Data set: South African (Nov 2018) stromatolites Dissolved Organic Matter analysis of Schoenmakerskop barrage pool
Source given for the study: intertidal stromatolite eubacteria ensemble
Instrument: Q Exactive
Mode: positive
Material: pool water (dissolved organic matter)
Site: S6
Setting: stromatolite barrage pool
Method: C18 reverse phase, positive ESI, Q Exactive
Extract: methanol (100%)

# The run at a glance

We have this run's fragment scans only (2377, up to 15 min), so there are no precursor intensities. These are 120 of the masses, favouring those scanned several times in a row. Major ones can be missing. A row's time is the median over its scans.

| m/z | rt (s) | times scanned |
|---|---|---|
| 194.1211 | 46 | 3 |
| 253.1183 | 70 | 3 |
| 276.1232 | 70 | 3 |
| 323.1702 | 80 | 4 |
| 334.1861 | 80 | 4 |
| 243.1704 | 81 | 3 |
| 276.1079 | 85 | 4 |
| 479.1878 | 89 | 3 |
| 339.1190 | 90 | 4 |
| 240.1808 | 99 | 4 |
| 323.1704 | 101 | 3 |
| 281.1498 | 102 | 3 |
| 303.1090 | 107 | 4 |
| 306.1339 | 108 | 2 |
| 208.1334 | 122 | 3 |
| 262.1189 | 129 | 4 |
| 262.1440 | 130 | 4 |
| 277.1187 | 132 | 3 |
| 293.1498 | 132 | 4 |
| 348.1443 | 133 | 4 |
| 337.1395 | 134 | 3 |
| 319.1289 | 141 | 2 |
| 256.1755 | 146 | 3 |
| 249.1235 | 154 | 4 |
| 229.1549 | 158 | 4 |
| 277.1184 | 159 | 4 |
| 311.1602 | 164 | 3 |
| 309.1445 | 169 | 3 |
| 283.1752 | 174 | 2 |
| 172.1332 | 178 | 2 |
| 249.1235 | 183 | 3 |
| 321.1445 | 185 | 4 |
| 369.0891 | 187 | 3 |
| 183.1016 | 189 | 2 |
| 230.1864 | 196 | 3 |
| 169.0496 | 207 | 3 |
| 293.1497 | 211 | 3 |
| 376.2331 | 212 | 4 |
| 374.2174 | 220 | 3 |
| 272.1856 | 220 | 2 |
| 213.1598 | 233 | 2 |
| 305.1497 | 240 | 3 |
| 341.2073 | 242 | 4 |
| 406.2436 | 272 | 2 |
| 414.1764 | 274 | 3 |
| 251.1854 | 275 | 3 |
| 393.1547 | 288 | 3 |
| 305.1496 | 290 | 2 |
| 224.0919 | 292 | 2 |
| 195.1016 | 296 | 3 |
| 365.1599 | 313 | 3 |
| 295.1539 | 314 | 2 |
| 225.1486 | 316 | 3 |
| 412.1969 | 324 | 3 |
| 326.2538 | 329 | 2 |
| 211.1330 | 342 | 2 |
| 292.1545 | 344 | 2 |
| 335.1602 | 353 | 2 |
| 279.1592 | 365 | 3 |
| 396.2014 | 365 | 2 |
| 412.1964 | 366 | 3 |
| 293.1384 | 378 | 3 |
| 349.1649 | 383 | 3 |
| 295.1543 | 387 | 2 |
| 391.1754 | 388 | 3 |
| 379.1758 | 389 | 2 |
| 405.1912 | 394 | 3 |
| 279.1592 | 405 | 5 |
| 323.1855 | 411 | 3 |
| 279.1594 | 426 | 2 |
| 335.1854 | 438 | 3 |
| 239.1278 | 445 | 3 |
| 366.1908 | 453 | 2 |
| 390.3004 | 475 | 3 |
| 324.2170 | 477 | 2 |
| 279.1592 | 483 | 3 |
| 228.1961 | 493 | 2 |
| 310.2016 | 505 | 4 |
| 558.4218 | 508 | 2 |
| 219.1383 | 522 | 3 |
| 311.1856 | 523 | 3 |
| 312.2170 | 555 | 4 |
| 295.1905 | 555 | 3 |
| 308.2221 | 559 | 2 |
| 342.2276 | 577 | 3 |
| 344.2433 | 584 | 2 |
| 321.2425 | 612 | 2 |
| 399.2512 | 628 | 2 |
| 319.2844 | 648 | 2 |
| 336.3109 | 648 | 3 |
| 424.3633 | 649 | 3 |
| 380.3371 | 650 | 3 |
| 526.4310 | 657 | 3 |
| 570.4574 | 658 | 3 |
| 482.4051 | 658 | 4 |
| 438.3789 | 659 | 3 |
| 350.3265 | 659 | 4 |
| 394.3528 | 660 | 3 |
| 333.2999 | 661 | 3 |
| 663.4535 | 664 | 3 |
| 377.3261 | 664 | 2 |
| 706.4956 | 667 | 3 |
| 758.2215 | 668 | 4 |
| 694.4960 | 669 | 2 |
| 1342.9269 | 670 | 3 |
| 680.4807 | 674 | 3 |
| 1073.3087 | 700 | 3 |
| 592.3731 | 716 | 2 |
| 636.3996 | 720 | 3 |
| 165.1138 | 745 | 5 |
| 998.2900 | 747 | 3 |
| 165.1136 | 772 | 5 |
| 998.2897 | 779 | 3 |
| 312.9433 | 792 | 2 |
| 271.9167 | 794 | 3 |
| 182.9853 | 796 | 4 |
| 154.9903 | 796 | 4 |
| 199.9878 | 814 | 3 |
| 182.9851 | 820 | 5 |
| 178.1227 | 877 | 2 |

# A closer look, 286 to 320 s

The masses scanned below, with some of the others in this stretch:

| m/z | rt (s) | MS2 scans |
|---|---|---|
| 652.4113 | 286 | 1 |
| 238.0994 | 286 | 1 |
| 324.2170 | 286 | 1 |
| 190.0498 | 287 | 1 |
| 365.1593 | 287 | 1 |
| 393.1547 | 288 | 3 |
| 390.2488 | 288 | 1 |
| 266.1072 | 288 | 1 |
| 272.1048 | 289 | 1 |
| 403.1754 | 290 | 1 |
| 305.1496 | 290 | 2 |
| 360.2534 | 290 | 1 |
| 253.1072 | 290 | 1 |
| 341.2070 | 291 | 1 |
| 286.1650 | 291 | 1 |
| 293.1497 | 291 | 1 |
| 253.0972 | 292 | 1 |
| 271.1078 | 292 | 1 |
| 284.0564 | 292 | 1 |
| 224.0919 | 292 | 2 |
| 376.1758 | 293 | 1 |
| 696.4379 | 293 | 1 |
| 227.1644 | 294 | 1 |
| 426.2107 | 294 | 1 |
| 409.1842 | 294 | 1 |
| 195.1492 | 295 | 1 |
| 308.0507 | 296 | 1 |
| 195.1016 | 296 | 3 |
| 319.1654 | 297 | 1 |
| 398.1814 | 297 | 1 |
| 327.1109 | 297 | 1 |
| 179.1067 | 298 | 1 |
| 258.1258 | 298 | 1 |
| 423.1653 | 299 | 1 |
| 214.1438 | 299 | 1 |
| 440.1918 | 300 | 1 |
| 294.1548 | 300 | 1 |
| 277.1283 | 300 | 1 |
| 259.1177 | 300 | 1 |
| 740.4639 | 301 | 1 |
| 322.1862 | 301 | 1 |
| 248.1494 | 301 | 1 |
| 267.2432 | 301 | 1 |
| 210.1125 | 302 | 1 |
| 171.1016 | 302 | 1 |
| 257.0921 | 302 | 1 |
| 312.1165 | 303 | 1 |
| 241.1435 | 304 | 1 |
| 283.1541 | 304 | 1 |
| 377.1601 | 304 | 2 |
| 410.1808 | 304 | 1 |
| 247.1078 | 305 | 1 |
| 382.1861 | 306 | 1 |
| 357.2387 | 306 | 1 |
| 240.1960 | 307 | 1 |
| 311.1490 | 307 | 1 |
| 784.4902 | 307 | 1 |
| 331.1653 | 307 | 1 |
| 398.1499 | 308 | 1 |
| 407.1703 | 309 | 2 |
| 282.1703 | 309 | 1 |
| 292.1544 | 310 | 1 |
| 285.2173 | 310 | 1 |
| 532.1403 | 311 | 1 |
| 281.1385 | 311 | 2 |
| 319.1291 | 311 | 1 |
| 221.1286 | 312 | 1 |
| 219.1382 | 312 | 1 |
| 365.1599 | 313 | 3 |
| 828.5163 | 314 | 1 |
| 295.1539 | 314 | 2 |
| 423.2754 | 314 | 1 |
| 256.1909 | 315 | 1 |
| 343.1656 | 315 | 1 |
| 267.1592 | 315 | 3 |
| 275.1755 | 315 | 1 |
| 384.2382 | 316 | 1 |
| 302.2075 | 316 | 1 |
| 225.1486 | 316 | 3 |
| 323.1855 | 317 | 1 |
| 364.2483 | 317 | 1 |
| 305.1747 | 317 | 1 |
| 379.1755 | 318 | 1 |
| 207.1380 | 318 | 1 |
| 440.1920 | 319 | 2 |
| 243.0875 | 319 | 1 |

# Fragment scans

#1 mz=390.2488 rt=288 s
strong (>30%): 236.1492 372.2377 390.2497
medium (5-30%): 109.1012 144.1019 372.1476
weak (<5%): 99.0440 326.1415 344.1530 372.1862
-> Tentative composition C19H36NO7+.
Peak assignments: 109.1012: C8H13+; 144.1019: C7H14NO2+; 236.1492: C10H22NO5+; 372.2377: C19H34NO6+ loss of H2O; 390.2497: C19H36NO7+ (precursor)

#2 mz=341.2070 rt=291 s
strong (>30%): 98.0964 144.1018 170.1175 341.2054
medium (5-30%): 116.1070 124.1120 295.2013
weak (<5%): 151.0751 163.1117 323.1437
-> Perindoprilat, CCCC(NC(C)C(=O)N1C(C(=O)O)CC2CCCCC21)C(=O)O or a close isomer (C17H28N2O5, [M+H]+). Likely class: Carboxylic acids and derivatives.
Peak assignments: 98.0964: C6H12N+; 116.1070: C6H14NO+; 124.1120: C8H14N+; 144.1018: C7H14NO2+; 170.1175: C9H16NO2+; 295.2013: C16H27N2O3+ loss of CH2O2; 341.2054: C17H29N2O5+ (precursor)

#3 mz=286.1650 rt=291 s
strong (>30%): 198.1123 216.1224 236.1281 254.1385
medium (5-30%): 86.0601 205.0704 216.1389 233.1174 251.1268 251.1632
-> Ion formula C14H24NO5+; adduct and structure open.
Peak assignments: 86.0601: C4H8NO+; 198.1123: C10H16NO3+ loss of C4H8O2; 216.1224: C10H18NO4+ loss of C4H6O; 233.1174: C14H17O3+ loss of 2 H2O + NH3; 236.1281: C13H18NO3+; 251.1268: C14H19O4+ loss of H2O + NH3; 254.1385: C13H20NO4+ loss of CH4O

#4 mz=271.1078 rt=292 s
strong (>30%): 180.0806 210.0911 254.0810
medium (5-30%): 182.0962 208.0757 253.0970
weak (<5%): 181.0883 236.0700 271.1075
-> [M+H]+ of 10,11-Dihydro-10,11-dihydroxycarbamazepine (C15H14N2O3); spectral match. C1(O)c2ccccc2N(C(N)=O)c2ccccc2C1O. Belongs to Benzazepines.
Peak assignments: 180.0806: C13H10N+ loss of C2H5NO3; 182.0962: C13H12N+ loss of C2H3NO3; 208.0757: C14H10NO+ loss of CH5NO2; 210.0911: C14H12NO+ loss of CH3NO2; 236.0700: C15H10NO2+ loss of H2O + NH3; 253.0970: C15H13N2O2+ loss of H2O; 254.0810: C15H12NO3+ loss of NH3; 271.1075: C15H15N2O3+ (precursor)

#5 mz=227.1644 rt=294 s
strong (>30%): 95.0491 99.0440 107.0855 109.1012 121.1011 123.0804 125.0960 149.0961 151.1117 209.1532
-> Likely formula C13H22O3 ([M+H]+, ion C13H23O3+).
Peak assignments: 95.0491: C6H7O+; 99.0440: C5H7O2+; 107.0855: C8H11+; 109.1012: C8H13+; 125.0960: C8H13O+; 149.0961: C10H13O+; 151.1117: C10H15O+ loss of C3H8O2; 209.1532: C13H21O2+ loss of H2O
Possible structures for C13H22O3 [M+H]+ (probability): 6,6-dimethyl-2,5,10-undecanetrione, CC(=O)CCCC(C)(C)C(=O)CCC(C)=O, p=19%; not listed, p=81%

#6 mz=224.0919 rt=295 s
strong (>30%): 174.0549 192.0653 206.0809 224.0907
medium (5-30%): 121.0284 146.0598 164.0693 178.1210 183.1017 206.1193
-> Likely formula C11H13NO4 ([M+H]+, ion C11H14NO4+).
Peak assignments: 121.0284: C7H5O2+; 146.0598: C9H8NO+ loss of C2H6O3; 174.0549: C10H8NO2+; 192.0653: C10H10NO3+ loss of CH4O; 206.0809: C11H12NO3+ loss of H2O; 224.0907: C11H14NO4+ (precursor)
Possible structures for C11H13NO4 [M+H]+ (probability): COC(=O)C1=CNC2OCC3(O)C=CC1C23, p=22%; COC(=O)C(CO)N=Cc1ccc(O)cc1, p=9%; COC(=O)C(CO)N=Cc1ccccc1O, p=5%; not listed, p=64%

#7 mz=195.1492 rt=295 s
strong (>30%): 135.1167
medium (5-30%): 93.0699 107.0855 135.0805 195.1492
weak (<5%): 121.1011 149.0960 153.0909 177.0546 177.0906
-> Ion formula C11H19N2O+; adduct and structure open.
Peak assignments: 93.0699: C7H9+; 107.0855: C8H11+ loss of C3H8N2O; 135.1167: C10H15+ loss of CH4N2O; 149.0960: C10H13O+ loss of CH6N2; 195.1492: C11H19N2O+ (precursor)

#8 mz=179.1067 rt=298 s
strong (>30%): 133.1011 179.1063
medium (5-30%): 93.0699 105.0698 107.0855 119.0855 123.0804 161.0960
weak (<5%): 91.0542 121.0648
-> Ion formula C11H15O2+; adduct and structure open. May be an in-source fragment.
Peak assignments: 91.0542: C7H7+ loss of C4H8O2; 93.0699: C7H9+ loss of C4H6O2; 105.0698: C8H9+ loss of C3H6O2; 107.0855: C8H11+ loss of C3H4O2; 119.0855: C9H11+ loss of C2H4O2; 121.0648: C8H9O+ loss of C3H6O; 161.0960: C11H13O+ loss of H2O; 179.1063: C11H15O2+ (precursor)

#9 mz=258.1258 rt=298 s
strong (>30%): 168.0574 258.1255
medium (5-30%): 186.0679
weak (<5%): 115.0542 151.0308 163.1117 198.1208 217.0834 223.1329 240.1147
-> Likely formula C13H20ClNO2 ([M+H]+, ion C13H21ClNO2+). Likely class: Benzene and substituted derivatives.
Peak assignments: 168.0574: C9H11ClN+ loss of C4H10O2; 186.0679: C9H13ClNO+ loss of C4H8O; 240.1147: C13H19ClNO+ loss of H2O; 258.1255: C13H21ClNO2+ (precursor)
Possible structures for C13H20ClNO2 [M+H]+ (probability): CC(NC(C)(C)CO)C(O)c1ccc(Cl)cc1, p=15%; CC(NC(C)(C)CO)C(O)c1cccc(Cl)c1, p=13%; not listed, p=72%

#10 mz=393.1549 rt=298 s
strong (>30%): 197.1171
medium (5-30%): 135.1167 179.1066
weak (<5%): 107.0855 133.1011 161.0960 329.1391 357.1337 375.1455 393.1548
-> Likely formula C20H24O8 ([M+H]+, ion C20H25O8+).
Peak assignments: 107.0855: C8H11+; 135.1167: C10H15+; 161.0960: C11H13O+; 179.1066: C11H15O2+; 197.1171: C11H17O3+; 393.1548: C20H25O8+ (precursor)

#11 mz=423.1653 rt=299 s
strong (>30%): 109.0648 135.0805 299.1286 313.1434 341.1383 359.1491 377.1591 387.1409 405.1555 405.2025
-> Likely formula C21H26O9 ([M+H]+, ion C21H27O9+). Likely class: Prenol lipids.
Peak assignments: 109.0648: C7H9O+; 299.1286: C18H19O4+; 313.1434: C19H21O4+; 341.1383: C20H21O5+; 359.1491: C20H23O6+ loss of CH2O2 + H2O; 377.1591: C20H25O7+ loss of CH2O2; 405.1555: C21H25O8+ loss of H2O

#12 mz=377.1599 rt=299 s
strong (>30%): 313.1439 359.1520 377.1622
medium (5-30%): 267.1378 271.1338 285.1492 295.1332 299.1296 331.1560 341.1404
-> Precursor loses CH2O2 + H2O to 313.1439. Formula: undetermined. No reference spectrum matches.

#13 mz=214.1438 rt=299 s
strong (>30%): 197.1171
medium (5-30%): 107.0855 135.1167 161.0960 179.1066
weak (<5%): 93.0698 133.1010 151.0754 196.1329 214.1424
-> [M+NH4]+ of C11H16O3, probably Loliolide, CC1(C)CC(O)CC2(C)OC(=O)C=C12.
Peak assignments: 107.0855: C8H11+; 135.1167: C10H15+ loss of CH5NO3; 161.0960: C11H13O+ loss of 2 H2O + NH3; 179.1066: C11H15O2+ loss of H2O + NH3; 197.1171: C11H17O3+ loss of NH3; 214.1424: C11H20NO3+ (precursor)
Possible structures for C11H16O3 [M+NH4]+ (probability): Loliolide, CC1(C)CC(O)CC2(C)OC(=O)C=C12, p=77%; 8-hydroxy-5,5-dimethyl-4-oxatricyclo[5.2.1.02,6]decan-3-one, CC1(C)OC(=O)C2C3CC(O)C(C3)C21, p=7%; not listed, p=16%

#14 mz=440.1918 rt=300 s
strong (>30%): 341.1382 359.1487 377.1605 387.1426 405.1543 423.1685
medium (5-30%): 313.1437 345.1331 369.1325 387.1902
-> Comes out with scan 11, and the two masses fit one molecule, C21H26O9, as [M+H]+ there and [M+NH4]+ here. The ion is then C21H30NO9+.
Peak assignments: 313.1437: C19H21O4+; 341.1382: C20H21O5+; 345.1331: C19H21O6+; 359.1487: C20H23O6+; 369.1325: C21H21O6+; 377.1605: C20H25O7+ loss of CH5NO2; 387.1426: C21H23O7+ loss of 2 H2O + NH3; 405.1543: C21H25O8+ loss of H2O + NH3

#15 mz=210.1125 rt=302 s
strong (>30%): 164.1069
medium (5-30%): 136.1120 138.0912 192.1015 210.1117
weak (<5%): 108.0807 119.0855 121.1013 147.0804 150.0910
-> Likely formula C11H15NO3 ([M+H]+, ion C11H16NO3+).
Peak assignments: 136.1120: C9H14N+ loss of C2H2O3; 138.0912: C8H12NO+ loss of C3H4O2; 164.1069: C10H14NO+ loss of CH2O2; 192.1015: C11H14NO2+ loss of H2O; 210.1117: C11H16NO3+ (precursor)

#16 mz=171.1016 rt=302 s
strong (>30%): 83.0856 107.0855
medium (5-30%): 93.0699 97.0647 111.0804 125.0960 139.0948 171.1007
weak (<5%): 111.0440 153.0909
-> Ion formula C9H15O3+; adduct and structure open. Likely class: Lactones.
Peak assignments: 83.0856: C6H11+ loss of C3H4O3; 93.0699: C7H9+ loss of C2H6O3; 97.0647: C6H9O+ loss of C3H6O2; 107.0855: C8H11+ loss of CH2O2 + H2O; 111.0440: C6H7O2+ loss of C3H8O; 111.0804: C7H11O+ loss of C2H4O2; 125.0960: C8H13O+ loss of CH2O2; 153.0909: C9H13O2+ loss of H2O; 171.1007: C9H15O3+ (precursor)

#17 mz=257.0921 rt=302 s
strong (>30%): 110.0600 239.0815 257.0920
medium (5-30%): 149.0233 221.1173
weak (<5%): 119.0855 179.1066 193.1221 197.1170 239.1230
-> Likely formula C14H12N2O3 ([M+H]+, ion C14H13N2O3+). Likely class: Benzene and substituted derivatives.
Peak assignments: 110.0600: C6H8NO+; 149.0233: C8H5O3+; 239.0815: C14H11N2O2+ loss of H2O; 257.0920: C14H13N2O3+ (precursor)

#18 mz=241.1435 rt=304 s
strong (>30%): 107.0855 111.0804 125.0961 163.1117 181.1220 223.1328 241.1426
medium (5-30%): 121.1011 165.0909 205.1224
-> Likely formula C13H20O4 ([M+H]+, ion C13H21O4+).
Peak assignments: 107.0855: C8H11+; 111.0804: C7H11O+; 125.0961: C8H13O+; 163.1117: C11H15O+ loss of C2H6O3; 165.0909: C10H13O2+ loss of C3H8O2; 181.1220: C11H17O2+ loss of C2H4O2; 205.1224: C13H17O2+ loss of 2 H2O; 223.1328: C13H19O3+ loss of H2O; 241.1426: C13H21O4+ (precursor)

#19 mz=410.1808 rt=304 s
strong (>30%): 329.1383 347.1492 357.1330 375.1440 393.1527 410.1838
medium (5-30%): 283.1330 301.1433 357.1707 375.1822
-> Likely formula C20H24O8 ([M+NH4]+, ion C20H28NO8+).
Peak assignments: 283.1330: C18H19O3+; 301.1433: C18H21O4+; 329.1383: C19H21O5+; 347.1492: C19H23O6+ loss of CH5NO2; 357.1330: C20H21O6+ loss of 2 H2O + NH3; 375.1440: C20H23O7+ loss of H2O + NH3; 410.1838: C20H28NO8+ (precursor)

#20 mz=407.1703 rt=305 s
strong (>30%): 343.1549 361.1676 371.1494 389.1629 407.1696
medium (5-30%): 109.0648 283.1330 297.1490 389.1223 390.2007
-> Likely formula C21H26O8 ([M+H]+, ion C21H27O8+). Likely class: Prenol lipids.
Peak assignments: 109.0648: C7H9O+; 283.1330: C18H19O3+; 297.1490: C19H21O3+; 343.1549: C20H23O5+ loss of CH2O2 + H2O; 371.1494: C21H23O6+ loss of 2 H2O; 407.1696: C21H27O8+ (precursor)

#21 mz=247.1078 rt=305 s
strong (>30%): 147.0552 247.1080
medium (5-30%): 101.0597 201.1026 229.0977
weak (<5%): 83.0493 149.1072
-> Likely formula C13H14N2O3 ([M+H]+, ion C13H15N2O3+).
Peak assignments: 101.0597: C5H9O2+; 147.0552: C8H7N2O+; 201.1026: C12H13N2O+ loss of CH2O2; 229.0977: C13H13N2O2+ loss of H2O; 247.1080: C13H15N2O3+ (precursor)
Possible structures for C13H14N2O3 [M+H]+ (probability): 5-(4-oxoquinazolin-3-yl)pentanoic acid, O=C(O)CCCCn1cnc2ccccc2c1=O, p=6%; 2,2-dimethyl-3-(4-oxoquinazolin-3-yl)propanoic acid, CC(C)(Cn1cnc2ccccc2c1=O)C(=O)O, p=4%; not listed, p=90%

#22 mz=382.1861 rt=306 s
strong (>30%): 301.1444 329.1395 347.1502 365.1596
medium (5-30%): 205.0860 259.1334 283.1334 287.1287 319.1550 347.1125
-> Likely formula C19H24O7 ([M+NH4]+, ion C19H28NO7+).

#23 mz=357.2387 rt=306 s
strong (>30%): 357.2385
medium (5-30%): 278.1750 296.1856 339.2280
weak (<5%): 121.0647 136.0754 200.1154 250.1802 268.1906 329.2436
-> Ion formula C18H33N2O5+; adduct and structure open.
Peak assignments: 121.0647: C8H9O+; 136.0754: C8H10NO+; 250.1802: C15H24NO2+; 268.1906: C15H26NO3+ loss of C3H7NO2; 278.1750: C16H24NO3+; 296.1856: C16H26NO4+ loss of C2H7NO; 329.2436: C17H33N2O4+ loss of CO; 339.2280: C18H31N2O4+ loss of H2O; 357.2385: C18H33N2O5+ (precursor)

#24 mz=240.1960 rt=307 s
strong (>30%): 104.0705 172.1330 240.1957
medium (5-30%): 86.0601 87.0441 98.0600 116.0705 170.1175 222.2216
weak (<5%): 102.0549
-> Likely formula C14H25NO2 ([M+H]+, ion C14H26NO2+).
Peak assignments: 86.0601: C4H8NO+; 87.0441: C4H7O2+; 98.0600: C5H8NO+; 104.0705: C4H10NO2+; 116.0705: C5H10NO2+; 170.1175: C9H16NO2+ loss of C5H10; 172.1330: C9H18NO2+ loss of C5H8; 240.1957: C14H26NO2+ (precursor)
Possible structures for C14H25NO2 [M+H]+ (probability): CC(C)=CCN(CC=C(C)C)CCCC(=O)O (in silico), p=14%; not listed, p=86%

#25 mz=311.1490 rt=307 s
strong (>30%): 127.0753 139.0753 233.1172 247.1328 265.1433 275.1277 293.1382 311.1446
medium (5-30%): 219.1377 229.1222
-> Likely formula C16H22O6 ([M+H]+, ion C16H23O6+).
Peak assignments: 127.0753: C7H11O2+; 139.0753: C8H11O2+; 219.1377: C14H19O2+ loss of C2H4O4; 229.1222: C15H17O2+; 233.1172: C14H17O3+ loss of C2H6O3; 247.1328: C15H19O3+ loss of CH2O2 + H2O; 265.1433: C15H21O4+ loss of CH2O2; 275.1277: C16H19O4+ loss of 2 H2O; 293.1382: C16H21O5+ loss of H2O

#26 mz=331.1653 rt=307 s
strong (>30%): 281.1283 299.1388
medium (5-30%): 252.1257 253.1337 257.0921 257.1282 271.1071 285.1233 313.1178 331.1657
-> Likely formula C18H22N2O4 ([M+H]+, ion C18H23N2O4+).
Peak assignments: 252.1257: C16H16N2O+•; 253.1337: C16H17N2O+ loss of C2H6O3; 257.0921: C14H13N2O3+ loss of C4H10O; 257.1282: C15H17N2O2+ loss of C3H6O2; 271.1071: C15H15N2O3+ loss of C3H8O; 281.1283: C17H17N2O2+; 285.1233: C16H17N2O3+ loss of C2H6O; 299.1388: C17H19N2O3+ loss of CH4O; 331.1657: C18H23N2O4+ (precursor)

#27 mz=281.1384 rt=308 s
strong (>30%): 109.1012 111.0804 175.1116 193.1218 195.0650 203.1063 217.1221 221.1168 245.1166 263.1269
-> Likely formula C15H20O5 ([M+H]+, ion C15H21O5+).
Peak assignments: 109.1012: C8H13+; 111.0804: C7H11O+; 175.1116: C12H15O+; 193.1218: C12H17O2+ loss of C3H4O3; 195.0650: C10H11O4+ loss of C5H10O; 203.1063: C13H15O2+ loss of C2H6O3; 217.1221: C14H17O2+ loss of CH2O2 + H2O; 221.1168: C13H17O3+ loss of C2H4O2; 245.1166: C15H17O3+ loss of 2 H2O; 263.1269: C15H19O4+ loss of H2O

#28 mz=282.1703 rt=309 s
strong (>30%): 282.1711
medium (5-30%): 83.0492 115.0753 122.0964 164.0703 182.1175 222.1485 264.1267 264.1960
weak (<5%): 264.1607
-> Ion formula C15H24NO4+; adduct and structure open.
Peak assignments: 83.0492: C5H7O+; 115.0753: C6H11O2+; 122.0964: C8H12N+; 164.0703: C9H10NO2+; 182.1175: C10H16NO2+; 222.1485: C13H20NO2+ loss of C2H4O2; 282.1711: C15H24NO4+ (precursor)

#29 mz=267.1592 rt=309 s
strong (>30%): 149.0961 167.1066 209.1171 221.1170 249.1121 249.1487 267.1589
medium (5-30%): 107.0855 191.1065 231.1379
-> Ion formula C15H23O4+; adduct and structure open.
Peak assignments: 107.0855: C8H11+; 149.0961: C10H13O+; 167.1066: C10H15O2+; 191.1065: C12H15O2+ loss of C3H8O2; 209.1171: C12H17O3+ loss of C3H6O; 221.1170: C13H17O3+ loss of C2H6O; 231.1379: C15H19O2+ loss of 2 H2O; 249.1487: C15H21O3+ loss of H2O; 267.1589: C15H23O4+ (precursor)

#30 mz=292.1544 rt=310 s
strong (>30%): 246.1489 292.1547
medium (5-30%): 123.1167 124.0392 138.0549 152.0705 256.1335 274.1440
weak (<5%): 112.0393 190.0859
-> Likely formula C16H21NO4 ([M+H]+, ion C16H22NO4+).
Peak assignments: 123.1167: C9H15+; 124.0392: C6H6NO2+; 138.0549: C7H8NO2+; 152.0705: C8H10NO2+; 246.1489: C15H20NO2+ loss of CH2O2; 256.1335: C16H18NO2+ loss of 2 H2O; 274.1440: C16H20NO3+ loss of H2O; 292.1547: C16H22NO4+ (precursor)

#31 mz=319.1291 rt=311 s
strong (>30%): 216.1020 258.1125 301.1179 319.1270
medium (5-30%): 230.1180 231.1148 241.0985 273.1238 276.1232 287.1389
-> Ion formula C16H19N2O5+; adduct and structure open.
Peak assignments: 216.1020: C13H14NO2+; 230.1180: C14H16NO2+ loss of C2H3NO3; 258.1125: C15H16NO3+ loss of CH3NO2; 273.1238: C15H17N2O3+ loss of CH2O2; 276.1232: C15H18NO4+ loss of HNCO; 301.1179: C16H17N2O4+ loss of H2O; 319.1270: C16H19N2O5+ (precursor)

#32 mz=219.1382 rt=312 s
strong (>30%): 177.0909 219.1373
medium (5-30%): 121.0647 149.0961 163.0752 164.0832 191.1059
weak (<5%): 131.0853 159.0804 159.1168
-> Ion formula C14H19O2+; adduct and structure open.
Peak assignments: 121.0647: C8H9O+ loss of C6H10O; 131.0853: C10H11+ loss of C4H8O2; 149.0961: C10H13O+ loss of C4H6O; 159.0804: C11H11O+ loss of C3H8O; 159.1168: C12H15+ loss of C2H4O2; 163.0752: C10H11O2+ loss of C4H8; 164.0832: C10H12O2+•; 177.0909: C11H13O2+ loss of C3H6; 191.1059: C12H15O2+ loss of C2H4; 219.1373: C14H19O2+ (precursor)
Possible structures for C14H18O2 [M+H]+ (probability): 2,2,7,7-tetramethyl-3,6-dihydrofuro[3,2-g][1]benzofuran, CC1(C)Cc2ccc3c(c2O1)OC(C)(C)C3, p=6%; 3,8-dimethyl-2,3,4,7,8,9-hexahydropyrano[2,3-g]chromene, CC1COc2cc3c(cc2C1)OCC(C)C3, p=5%; 2,2-dimethyl-7-(2-methylprop-2-enoxy)-3H-1-benzofuran, C=C(C)COc1cccc2c1OC(C)(C)C2, p=4%; not listed, p=85%

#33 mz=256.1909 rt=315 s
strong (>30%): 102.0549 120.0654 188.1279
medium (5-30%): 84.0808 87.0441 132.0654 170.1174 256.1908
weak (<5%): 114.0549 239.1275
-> Ion formula C14H26NO3+; adduct and structure open.
Peak assignments: 84.0808: C5H10N+; 87.0441: C4H7O2+; 102.0549: C4H8NO2+; 120.0654: C4H10NO3+; 132.0654: C5H10NO3+; 170.1174: C9H16NO2+ loss of C5H10O; 188.1279: C9H18NO3+ loss of C5H8; 256.1908: C14H26NO3+ (precursor)

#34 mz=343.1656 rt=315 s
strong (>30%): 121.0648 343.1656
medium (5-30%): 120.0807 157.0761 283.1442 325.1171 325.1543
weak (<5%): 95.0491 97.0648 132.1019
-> Likely formula C19H22N2O4 ([M+H]+, ion C19H23N2O4+).
Peak assignments: 97.0648: C6H9O+; 120.0807: C8H10N+; 121.0648: C8H9O+; 132.1019: C6H14NO2+; 157.0761: C10H9N2+; 283.1442: C17H19N2O2+ loss of C2H4O2; 325.1543: C19H21N2O3+ loss of H2O; 343.1656: C19H23N2O4+ (precursor)

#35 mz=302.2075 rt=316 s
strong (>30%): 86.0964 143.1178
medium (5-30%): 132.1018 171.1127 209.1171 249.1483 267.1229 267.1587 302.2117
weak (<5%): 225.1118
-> Likely formula C14H27N3O4 ([M+H]+, ion C14H28N3O4+).
Peak assignments: 86.0964: C5H12N+; 132.1018: C6H14NO2+; 143.1178: C7H15N2O+; 171.1127: C8H15N2O2+; 209.1171: C12H17O3+
Possible structures for C14H27N3O4 [M+H]+ (probability): Gly-Ile-Ile, CCC(C)C(NC(=O)C(NC(=O)CN)C(C)CC)C(=O)O, p=17%; Gly-Leu-Ile, CCC(C)C(NC(=O)C(CC(C)C)NC(=O)CN)C(=O)O, p=5%; Gly-Ile-Leu, CCC(C)C(NC(=O)CN)C(=O)NC(CC(C)C)C(=O)O, p=4%; not listed, p=74%

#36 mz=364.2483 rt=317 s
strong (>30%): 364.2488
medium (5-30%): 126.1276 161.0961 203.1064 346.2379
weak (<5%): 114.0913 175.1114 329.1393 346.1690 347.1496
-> Ion formula C21H34NO4+; adduct and structure open.
Peak assignments: 114.0913: C6H12NO+; 126.1276: C8H16N+; 161.0961: C11H13O+; 175.1114: C12H15O+; 203.1064: C13H15O2+; 346.2379: C21H32NO3+ loss of H2O; 364.2488: C21H34NO4+ (precursor)

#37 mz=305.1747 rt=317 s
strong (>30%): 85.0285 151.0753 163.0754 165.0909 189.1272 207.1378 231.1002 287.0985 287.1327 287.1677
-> Ion formula C18H25O4+; adduct and structure open.
Peak assignments: 85.0285: C4H5O2+; 151.0753: C9H11O2+; 163.0754: C10H11O2+; 165.0909: C10H13O2+; 189.1272: C13H17O+; 207.1378: C13H19O2+ loss of C5H6O2

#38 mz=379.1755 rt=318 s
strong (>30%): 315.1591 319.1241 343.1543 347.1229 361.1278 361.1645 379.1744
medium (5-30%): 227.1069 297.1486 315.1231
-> Likely formula C20H26O7 ([M+H]+, ion C20H27O7+).
Peak assignments: 227.1069: C15H15O2+; 297.1486: C19H21O3+; 315.1231: C18H19O5+; 315.1591: C19H23O4+ loss of CH2O2 + H2O; 343.1543: C20H23O5+ loss of 2 H2O; 361.1645: C20H25O6+ loss of H2O; 379.1744: C20H27O7+ (precursor)

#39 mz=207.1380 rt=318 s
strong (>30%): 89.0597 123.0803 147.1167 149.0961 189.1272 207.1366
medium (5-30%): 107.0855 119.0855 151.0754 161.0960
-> Ion formula C13H19O2+; adduct and structure open.
Peak assignments: 107.0855: C8H11+; 119.0855: C9H11+ loss of C4H8O2; 147.1167: C11H15+ loss of C2H4O2; 149.0961: C10H13O+ loss of C3H6O; 151.0754: C9H11O2+ loss of C4H8; 161.0960: C11H13O+ loss of C2H6O; 189.1272: C13H17O+ loss of H2O; 207.1366: C13H19O2+ (precursor)

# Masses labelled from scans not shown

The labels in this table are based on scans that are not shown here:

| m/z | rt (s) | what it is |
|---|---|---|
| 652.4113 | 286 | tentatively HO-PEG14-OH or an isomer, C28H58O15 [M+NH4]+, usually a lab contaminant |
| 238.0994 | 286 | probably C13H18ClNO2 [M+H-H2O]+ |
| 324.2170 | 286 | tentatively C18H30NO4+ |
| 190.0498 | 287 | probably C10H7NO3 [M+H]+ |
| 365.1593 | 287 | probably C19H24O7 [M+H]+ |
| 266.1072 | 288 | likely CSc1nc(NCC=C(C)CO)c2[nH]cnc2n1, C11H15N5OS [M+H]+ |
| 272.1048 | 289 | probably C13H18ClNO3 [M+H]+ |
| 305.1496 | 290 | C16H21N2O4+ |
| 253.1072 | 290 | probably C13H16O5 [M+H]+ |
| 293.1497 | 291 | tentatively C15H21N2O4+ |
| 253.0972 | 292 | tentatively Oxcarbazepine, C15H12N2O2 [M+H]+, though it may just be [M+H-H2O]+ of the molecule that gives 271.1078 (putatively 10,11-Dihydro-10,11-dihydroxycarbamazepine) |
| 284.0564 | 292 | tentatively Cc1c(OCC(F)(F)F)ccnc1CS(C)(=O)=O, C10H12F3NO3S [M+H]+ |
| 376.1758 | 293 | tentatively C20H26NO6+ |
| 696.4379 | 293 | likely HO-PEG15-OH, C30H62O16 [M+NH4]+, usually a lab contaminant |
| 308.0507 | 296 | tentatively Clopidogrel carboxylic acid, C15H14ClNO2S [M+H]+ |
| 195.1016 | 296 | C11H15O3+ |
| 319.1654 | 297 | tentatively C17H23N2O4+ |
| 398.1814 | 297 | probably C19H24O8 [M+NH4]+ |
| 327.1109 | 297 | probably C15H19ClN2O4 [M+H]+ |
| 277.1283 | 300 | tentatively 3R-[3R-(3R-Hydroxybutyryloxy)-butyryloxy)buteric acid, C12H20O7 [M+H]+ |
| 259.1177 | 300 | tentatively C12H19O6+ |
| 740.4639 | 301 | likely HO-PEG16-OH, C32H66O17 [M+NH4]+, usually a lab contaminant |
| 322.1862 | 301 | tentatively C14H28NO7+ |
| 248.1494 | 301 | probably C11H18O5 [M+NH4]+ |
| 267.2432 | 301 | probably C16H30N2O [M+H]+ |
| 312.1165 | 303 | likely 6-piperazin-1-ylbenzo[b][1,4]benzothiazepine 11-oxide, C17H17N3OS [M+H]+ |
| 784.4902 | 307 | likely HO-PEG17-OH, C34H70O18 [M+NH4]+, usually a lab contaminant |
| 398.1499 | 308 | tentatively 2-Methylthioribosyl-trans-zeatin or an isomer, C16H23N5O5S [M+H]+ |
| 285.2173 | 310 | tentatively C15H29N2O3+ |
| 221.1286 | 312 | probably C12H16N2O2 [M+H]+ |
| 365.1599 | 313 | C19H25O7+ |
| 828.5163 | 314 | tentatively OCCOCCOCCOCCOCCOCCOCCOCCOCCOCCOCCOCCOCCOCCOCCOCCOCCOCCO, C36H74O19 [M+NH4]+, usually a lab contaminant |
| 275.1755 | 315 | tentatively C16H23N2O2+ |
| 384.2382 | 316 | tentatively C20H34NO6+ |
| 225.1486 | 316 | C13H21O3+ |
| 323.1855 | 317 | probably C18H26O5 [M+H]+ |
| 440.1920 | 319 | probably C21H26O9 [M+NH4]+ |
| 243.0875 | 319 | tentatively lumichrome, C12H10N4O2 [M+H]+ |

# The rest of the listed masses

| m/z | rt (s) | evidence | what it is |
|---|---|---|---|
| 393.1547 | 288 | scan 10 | probably C20H24O8 [M+H]+ |
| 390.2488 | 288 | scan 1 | tentatively C19H36NO7+ |
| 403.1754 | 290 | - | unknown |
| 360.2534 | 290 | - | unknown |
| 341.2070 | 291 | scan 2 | Perindoprilat or an isomer, C17H28N2O5 [M+H]+ |
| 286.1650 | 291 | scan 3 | C14H24NO5+ |
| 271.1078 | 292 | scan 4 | putatively 10,11-Dihydro-10,11-dihydroxycarbamazepine, C15H14N2O3 [M+H]+ |
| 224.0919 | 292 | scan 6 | probably C11H13NO4 [M+H]+ |
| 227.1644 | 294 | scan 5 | probably C13H22O3 [M+H]+ |
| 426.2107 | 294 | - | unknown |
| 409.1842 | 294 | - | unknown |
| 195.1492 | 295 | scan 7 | C11H19N2O+ |
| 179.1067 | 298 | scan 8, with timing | probably [M+H-H2O]+ of the molecule that gives 214.1438 (likely Loliolide) |
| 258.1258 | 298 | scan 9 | probably C13H20ClNO2 [M+H]+ |
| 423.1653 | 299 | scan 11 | probably C21H26O9 [M+H]+ |
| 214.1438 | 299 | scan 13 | likely Loliolide, C11H16O3 [M+NH4]+ |
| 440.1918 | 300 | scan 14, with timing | probably [M+NH4]+ of the molecule that gives 423.1653 (C21H26O9) |
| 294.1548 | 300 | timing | probably [M+NH4]+ of the molecule that gives 277.1283 (C12H20O7) |
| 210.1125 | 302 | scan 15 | probably C11H15NO3 [M+H]+ |
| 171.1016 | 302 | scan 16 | C9H15O3+ |
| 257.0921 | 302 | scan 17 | probably C14H12N2O3 [M+H]+ |
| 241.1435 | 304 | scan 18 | probably C13H20O4 [M+H]+ |
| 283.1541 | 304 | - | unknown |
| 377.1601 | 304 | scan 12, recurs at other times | unknown (perhaps background, or a peak's tail) |
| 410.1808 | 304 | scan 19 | probably C20H24O8 [M+NH4]+ |
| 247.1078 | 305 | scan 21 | probably C13H14N2O3 [M+H]+ |
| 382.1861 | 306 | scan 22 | probably C19H24O7 [M+NH4]+ |
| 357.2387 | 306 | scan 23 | C18H33N2O5+ |
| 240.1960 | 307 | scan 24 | probably C14H25NO2 [M+H]+ |
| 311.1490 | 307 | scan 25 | probably C16H22O6 [M+H]+ |
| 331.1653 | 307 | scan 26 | probably C18H22N2O4 [M+H]+ |
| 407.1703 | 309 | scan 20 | probably C21H26O8 [M+H]+ |
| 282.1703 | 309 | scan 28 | C15H24NO4+ |
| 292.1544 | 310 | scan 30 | probably C16H21NO4 [M+H]+ |
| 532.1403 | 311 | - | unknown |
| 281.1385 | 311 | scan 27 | probably C15H20O5 [M+H]+ |
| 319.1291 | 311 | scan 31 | C16H19N2O5+ |
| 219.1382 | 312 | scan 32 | C14H19O2+ |
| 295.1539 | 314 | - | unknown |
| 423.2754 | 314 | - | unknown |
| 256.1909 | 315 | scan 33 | C14H26NO3+ |
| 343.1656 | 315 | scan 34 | probably C19H22N2O4 [M+H]+ |
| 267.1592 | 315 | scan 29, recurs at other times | C15H23O4+ (perhaps background, or a peak's tail) |
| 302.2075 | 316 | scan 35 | probably C14H27N3O4 [M+H]+ |
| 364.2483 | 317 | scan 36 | C21H34NO4+ |
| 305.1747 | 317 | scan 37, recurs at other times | C18H25O4+ (perhaps background, or a peak's tail) |
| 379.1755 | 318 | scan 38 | probably C20H26O7 [M+H]+ |
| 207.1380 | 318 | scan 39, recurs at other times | C13H19O2+ (perhaps background, or a peak's tail) |

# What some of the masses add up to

- At 299 s, 2 masses probably come from one molecule, C21H26O9: 423.1653 [M+H]+ and 440.1918 [M+NH4]+.
- At 299 s, 2 masses probably come from one molecule, likely Loliolide (C11H16O3): 214.1438 [M+NH4]+ and 179.1067 [M+H-H2O]+.
- At 300 s, 2 masses probably come from one molecule, tentatively 3R-[3R-(3R-Hydroxybutyryloxy)-butyryloxy)buteric acid (C12H20O7): 277.1283 [M+H]+ and 294.1548 [M+NH4]+.